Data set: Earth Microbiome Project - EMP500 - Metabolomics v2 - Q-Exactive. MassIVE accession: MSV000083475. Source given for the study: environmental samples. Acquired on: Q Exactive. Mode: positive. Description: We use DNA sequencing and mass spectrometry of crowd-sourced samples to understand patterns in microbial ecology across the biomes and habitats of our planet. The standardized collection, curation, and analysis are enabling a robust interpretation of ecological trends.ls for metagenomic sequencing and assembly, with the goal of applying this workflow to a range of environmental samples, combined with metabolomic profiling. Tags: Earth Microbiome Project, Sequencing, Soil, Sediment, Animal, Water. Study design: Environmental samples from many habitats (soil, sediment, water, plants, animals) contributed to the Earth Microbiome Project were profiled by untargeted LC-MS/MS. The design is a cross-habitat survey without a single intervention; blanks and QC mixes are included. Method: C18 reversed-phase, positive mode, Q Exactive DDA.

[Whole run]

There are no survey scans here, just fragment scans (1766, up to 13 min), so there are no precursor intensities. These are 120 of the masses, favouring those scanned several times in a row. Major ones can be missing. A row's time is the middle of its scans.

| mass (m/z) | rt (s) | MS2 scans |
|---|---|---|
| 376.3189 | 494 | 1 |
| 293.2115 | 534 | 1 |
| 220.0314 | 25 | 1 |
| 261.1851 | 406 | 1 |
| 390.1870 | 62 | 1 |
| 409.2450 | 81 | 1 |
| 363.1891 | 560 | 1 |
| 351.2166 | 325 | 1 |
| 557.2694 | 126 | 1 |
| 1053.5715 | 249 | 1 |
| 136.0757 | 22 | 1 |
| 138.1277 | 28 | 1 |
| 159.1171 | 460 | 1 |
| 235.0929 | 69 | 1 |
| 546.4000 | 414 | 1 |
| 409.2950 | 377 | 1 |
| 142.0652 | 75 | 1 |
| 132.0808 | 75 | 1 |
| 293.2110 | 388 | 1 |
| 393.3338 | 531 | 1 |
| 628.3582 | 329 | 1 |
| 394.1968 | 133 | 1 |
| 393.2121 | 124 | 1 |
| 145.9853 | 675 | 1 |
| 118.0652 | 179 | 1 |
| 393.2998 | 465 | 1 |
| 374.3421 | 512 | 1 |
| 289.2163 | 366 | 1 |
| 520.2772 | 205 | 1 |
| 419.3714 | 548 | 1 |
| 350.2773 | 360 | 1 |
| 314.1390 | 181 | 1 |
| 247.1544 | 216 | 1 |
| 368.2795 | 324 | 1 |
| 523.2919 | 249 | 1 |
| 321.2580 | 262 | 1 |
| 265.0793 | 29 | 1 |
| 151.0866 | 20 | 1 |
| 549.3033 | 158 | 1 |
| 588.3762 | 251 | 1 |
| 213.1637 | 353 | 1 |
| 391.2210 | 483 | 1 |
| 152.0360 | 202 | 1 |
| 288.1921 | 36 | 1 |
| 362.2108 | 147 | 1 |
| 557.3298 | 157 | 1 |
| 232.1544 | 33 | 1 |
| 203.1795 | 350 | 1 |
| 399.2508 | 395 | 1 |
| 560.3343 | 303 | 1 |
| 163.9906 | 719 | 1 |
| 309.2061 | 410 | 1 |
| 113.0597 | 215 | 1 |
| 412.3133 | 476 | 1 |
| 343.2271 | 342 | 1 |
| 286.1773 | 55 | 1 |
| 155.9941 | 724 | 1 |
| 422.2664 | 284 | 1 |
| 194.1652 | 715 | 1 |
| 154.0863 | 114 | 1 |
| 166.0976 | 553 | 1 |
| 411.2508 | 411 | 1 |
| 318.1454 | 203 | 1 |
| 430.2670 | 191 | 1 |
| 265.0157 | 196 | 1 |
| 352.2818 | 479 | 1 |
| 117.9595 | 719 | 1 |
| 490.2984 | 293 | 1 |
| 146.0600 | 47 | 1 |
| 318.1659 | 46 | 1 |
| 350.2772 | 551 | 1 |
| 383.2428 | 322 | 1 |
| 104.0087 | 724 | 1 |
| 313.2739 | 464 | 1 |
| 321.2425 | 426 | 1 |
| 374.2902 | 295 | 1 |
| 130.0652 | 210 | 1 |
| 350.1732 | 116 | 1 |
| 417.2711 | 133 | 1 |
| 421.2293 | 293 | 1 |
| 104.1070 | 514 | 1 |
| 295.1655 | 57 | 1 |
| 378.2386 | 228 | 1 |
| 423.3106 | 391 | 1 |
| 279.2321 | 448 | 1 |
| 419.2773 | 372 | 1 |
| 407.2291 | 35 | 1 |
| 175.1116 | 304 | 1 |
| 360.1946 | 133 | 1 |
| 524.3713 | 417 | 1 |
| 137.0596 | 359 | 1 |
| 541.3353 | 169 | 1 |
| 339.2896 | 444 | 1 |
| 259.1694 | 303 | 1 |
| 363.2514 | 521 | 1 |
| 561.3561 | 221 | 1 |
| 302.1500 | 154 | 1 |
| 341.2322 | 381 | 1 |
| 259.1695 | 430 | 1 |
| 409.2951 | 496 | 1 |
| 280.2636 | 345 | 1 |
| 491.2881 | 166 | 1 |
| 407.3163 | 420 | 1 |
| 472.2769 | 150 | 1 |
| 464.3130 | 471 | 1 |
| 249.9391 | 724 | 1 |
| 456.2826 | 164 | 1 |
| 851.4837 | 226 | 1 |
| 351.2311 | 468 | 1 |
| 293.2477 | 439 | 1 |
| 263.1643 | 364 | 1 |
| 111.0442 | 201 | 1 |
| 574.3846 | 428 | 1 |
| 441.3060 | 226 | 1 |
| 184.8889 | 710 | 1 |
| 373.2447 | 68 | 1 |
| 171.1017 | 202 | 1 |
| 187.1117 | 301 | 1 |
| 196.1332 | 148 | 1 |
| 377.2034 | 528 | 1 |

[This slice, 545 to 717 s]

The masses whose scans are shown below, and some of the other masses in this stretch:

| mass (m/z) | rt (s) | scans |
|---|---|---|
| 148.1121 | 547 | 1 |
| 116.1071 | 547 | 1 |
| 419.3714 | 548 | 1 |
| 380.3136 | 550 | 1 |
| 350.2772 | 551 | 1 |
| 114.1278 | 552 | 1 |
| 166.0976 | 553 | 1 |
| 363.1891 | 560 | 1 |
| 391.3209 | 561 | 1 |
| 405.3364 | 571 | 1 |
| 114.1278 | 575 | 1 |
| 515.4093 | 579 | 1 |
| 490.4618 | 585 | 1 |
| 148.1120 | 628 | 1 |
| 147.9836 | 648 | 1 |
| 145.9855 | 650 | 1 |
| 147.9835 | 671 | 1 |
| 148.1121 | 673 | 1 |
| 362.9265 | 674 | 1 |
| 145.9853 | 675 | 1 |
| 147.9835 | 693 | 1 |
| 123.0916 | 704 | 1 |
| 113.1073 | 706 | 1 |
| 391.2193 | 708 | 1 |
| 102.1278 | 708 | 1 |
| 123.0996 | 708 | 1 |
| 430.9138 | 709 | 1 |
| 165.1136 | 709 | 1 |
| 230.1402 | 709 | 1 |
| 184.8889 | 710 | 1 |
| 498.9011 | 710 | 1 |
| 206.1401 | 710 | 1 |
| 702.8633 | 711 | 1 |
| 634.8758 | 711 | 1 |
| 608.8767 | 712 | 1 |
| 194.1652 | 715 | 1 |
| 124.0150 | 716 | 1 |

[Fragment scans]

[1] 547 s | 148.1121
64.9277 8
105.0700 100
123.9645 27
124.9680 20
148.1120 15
Ion formula C10H14N+; adduct and structure open.
Peaks:
- 105.0700 C8H9+ (loss of C2H5N)
- 148.1120 precursor

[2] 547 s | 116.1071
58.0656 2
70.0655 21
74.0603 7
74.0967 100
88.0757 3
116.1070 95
Ion formula C6H14NO+; adduct and structure open.
Peaks:
- 70.0655 C4H8N+ (loss of C2H6O)
- 74.0603 C3H8NO+ (loss of C3H6)
- 74.0967 C4H12N+ (loss of C2H2O)
- 116.1070 precursor

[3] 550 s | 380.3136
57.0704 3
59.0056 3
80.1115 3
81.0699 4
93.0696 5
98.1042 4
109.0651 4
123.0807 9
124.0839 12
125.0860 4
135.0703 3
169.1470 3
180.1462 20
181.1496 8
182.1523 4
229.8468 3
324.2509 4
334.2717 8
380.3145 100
Precursor loses C2H6O to 334.2717, C4H8 to 324.2509. Fragments with one fitting formula: 123.0807 C8H11O+, 109.0651 C7H9O+, 93.0696 C7H9+, 81.0699 C6H9+, 57.0704 C4H9+. No confident formula. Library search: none.

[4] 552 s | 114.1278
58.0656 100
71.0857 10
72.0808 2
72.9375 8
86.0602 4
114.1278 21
Ion formula C7H16N+; adduct and structure open.
Peaks:
- 58.0656 C3H8N+ (loss of C4H8)
- 71.0857 C5H11+ (loss of C2H5N)
- 114.1278 precursor

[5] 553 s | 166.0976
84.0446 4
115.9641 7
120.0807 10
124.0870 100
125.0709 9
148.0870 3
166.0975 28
Ion C8H12N3O+, likely [M+H]+ of C8H11N3O; structure open.
Peaks:
- 84.0446 C4H6NO+ (loss of C4H6N2)
- 124.0870 C6H10N3+ (loss of C2H2O)
- 125.0709 C6H9N2O+ (loss of C2H3N)
- 166.0975 precursor

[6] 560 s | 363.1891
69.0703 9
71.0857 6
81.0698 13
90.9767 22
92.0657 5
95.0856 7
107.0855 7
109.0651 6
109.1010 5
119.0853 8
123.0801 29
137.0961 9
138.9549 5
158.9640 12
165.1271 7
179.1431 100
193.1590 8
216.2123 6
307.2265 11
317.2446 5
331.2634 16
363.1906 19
Fragments with one fitting formula: 165.1271 C11H17O+, 137.0961 C9H13O+, 123.0801 C8H11O+, 119.0853 C9H11+, 109.1010 C8H13+, 109.0651 C7H9O+, 107.0855 C8H11+, 95.0856 C7H11+, 81.0698 C6H9+, 71.0857 C5H11+, 69.0703 C5H9+. No confident formula. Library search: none.

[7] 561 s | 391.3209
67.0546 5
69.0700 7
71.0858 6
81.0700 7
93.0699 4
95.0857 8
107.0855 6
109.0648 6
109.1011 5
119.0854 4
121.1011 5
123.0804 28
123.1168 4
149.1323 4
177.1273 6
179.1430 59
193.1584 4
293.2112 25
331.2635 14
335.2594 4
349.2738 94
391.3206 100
Ion formula probably C25H43O3+.
Peaks:
- 67.0546 C5H7+
- 69.0700 C5H9+
- 71.0858 C5H11+
- 81.0700 C6H9+
- 93.0699 C7H9+
- 95.0857 C7H11+
- 107.0855 C8H11+
- 109.0648 C7H9O+
- 109.1011 C8H13+
- 119.0854 C9H11+
- 121.1011 C9H13+
- 123.0804 C8H11O+
- 123.1168 C9H15+
- 149.1323 C11H17+
- 177.1273 C12H17O+
- 179.1430 C12H19O+
- 193.1584 C13H21O+
- 293.2112 C18H29O3+ (loss of C7H14)
- 331.2635 C22H35O2+ (loss of C3H8O)
- 349.2738 C22H37O3+ (loss of C3H6)
- 391.3206 precursor

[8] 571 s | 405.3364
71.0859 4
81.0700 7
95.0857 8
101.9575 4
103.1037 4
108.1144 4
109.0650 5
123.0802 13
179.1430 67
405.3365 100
Ion formula C26H45O3+; adduct and structure open.
Peaks:
- 71.0859 C5H11+
- 81.0700 C6H9+
- 95.0857 C7H11+
- 109.0650 C7H9O+
- 123.0802 C8H11O+
- 179.1430 C12H19O+
- 405.3365 precursor

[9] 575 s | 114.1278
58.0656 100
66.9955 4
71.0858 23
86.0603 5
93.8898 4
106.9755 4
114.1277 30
Ion formula C7H16N+; adduct and structure open.
Peaks:
- 58.0656 C3H8N+ (loss of C4H8)
- 71.0858 C5H11+ (loss of C2H5N)
- 114.1277 precursor

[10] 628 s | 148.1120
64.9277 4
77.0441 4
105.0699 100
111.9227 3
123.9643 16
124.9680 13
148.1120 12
Ion formula C10H14N+; adduct and structure open.
Peaks:
- 105.0699 C8H9+ (loss of C2H5N)
- 148.1120 precursor

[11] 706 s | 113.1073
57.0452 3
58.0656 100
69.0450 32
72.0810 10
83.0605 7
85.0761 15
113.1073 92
Ion C6H13N2+, likely [M+H]+ of C6H12N2; structure open. Class: Organonitrogen compounds.
Peaks:
- 58.0656 C3H8N+ (loss of C3H5N)
- 69.0450 C3H5N2+ (loss of C3H8)
- 72.0810 C4H10N+ (loss of C2H3N)
- 83.0605 C4H7N2+ (loss of C2H6)
- 85.0761 C4H9N2+ (loss of C2H4)
- 113.1073 precursor
Possible structures for C6H13N2 [M]+ (probability):
- 15% cyanomethyl-ethyl-dimethylazanium, CC[N+](C)(C)CC#N
- 85% other

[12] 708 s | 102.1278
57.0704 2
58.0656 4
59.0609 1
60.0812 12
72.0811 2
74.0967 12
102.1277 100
Ion formula C6H16N+; adduct and structure open. Class: Organonitrogen compounds.
Peaks:
- 57.0704 C4H9+ (loss of C2H7N)
- 58.0656 C3H8N+ (loss of C3H8)
- 60.0812 C3H10N+ (loss of C3H6)
- 72.0811 C4H10N+ (loss of C2H6)
- 74.0967 C4H12N+ (loss of C2H4)
- 102.1277 precursor

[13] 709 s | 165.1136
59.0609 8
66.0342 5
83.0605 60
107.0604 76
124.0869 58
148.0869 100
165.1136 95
Ion formula C8H13N4+; adduct and structure open.
Peaks:
- 59.0609 C2H7N2+
- 66.0342 C4H4N+ (loss of C4H9N3)
- 83.0605 C4H7N2+ (loss of C4H6N2)
- 107.0604 C6H7N2+ (loss of C2H6N2)
- 124.0869 C6H10N3+ (loss of C2H3N)
- 148.0869 C8H10N3+ (loss of NH3)
- 165.1136 precursor

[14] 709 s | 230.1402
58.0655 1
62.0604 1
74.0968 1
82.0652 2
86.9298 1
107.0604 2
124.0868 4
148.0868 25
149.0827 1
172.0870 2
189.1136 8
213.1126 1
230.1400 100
Ion formula C12H16N5+; adduct and structure open. Class: Diazines.
Peaks:
- 82.0652 C5H8N+
- 107.0604 C6H7N2+
- 124.0868 C6H10N3+
- 148.0868 C8H10N3+ (loss of C4H6N2)
- 172.0870 C10H10N3+ (loss of C2H6N2)
- 189.1136 C10H13N4+ (loss of C2H3N)
- 230.1400 precursor

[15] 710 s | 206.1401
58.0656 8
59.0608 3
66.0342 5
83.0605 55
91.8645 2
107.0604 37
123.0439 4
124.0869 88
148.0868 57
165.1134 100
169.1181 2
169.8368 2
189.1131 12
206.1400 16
Ion formula C10H16N5+; adduct and structure open.
Peaks:
- 58.0656 C3H8N+
- 66.0342 C4H4N+
- 83.0605 C4H7N2+
- 107.0604 C6H7N2+ (loss of C4H9N3)
- 124.0869 C6H10N3+ (loss of C4H6N2)
- 148.0868 C8H10N3+ (loss of C2H6N2)
- 165.1134 C8H13N4+ (loss of C2H3N)
- 189.1131 C10H13N4+ (loss of NH3)
- 206.1400 precursor

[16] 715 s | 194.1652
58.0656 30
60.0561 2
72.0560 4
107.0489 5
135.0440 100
Fragments with one fitting formula: 58.0656 C3H8N+. No confident formula. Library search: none.

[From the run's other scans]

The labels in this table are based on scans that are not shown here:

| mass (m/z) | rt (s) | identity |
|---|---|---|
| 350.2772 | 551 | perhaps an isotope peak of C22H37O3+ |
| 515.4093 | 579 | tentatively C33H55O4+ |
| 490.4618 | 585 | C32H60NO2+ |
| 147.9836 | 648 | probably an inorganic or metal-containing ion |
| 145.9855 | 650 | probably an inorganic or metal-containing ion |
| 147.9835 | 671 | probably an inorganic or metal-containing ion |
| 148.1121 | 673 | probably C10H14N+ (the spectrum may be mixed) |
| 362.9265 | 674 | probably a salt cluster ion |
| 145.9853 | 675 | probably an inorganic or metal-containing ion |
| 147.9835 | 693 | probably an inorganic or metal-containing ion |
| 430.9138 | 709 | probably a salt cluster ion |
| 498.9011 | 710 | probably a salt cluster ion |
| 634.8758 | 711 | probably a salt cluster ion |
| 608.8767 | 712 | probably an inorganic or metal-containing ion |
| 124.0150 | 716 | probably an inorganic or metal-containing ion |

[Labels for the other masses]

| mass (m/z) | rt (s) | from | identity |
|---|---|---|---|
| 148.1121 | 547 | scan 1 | C10H14N+ |
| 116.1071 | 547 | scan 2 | C6H14NO+ |
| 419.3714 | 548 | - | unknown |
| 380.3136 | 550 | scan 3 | unknown |
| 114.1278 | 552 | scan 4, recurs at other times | C7H16N+ (perhaps background, or a peak's tail) |
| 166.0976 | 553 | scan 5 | probably C8H11N3O [M+H]+ |
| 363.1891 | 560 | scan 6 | unknown |
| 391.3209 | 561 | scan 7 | tentatively C25H43O3+ |
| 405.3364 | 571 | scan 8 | C26H45O3+ |
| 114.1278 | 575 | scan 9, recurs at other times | C7H16N+ (perhaps background, or a peak's tail) |
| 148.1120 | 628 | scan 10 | C10H14N+ |
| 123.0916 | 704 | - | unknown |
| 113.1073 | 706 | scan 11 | probably C6H12N2 [M+H]+ |
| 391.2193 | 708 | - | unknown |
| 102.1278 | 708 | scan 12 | C6H16N+ |
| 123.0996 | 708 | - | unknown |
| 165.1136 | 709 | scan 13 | C8H13N4+ |
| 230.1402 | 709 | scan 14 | C12H16N5+ |
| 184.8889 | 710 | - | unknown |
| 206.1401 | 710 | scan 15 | C10H16N5+ |
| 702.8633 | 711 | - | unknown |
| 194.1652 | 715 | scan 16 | unknown |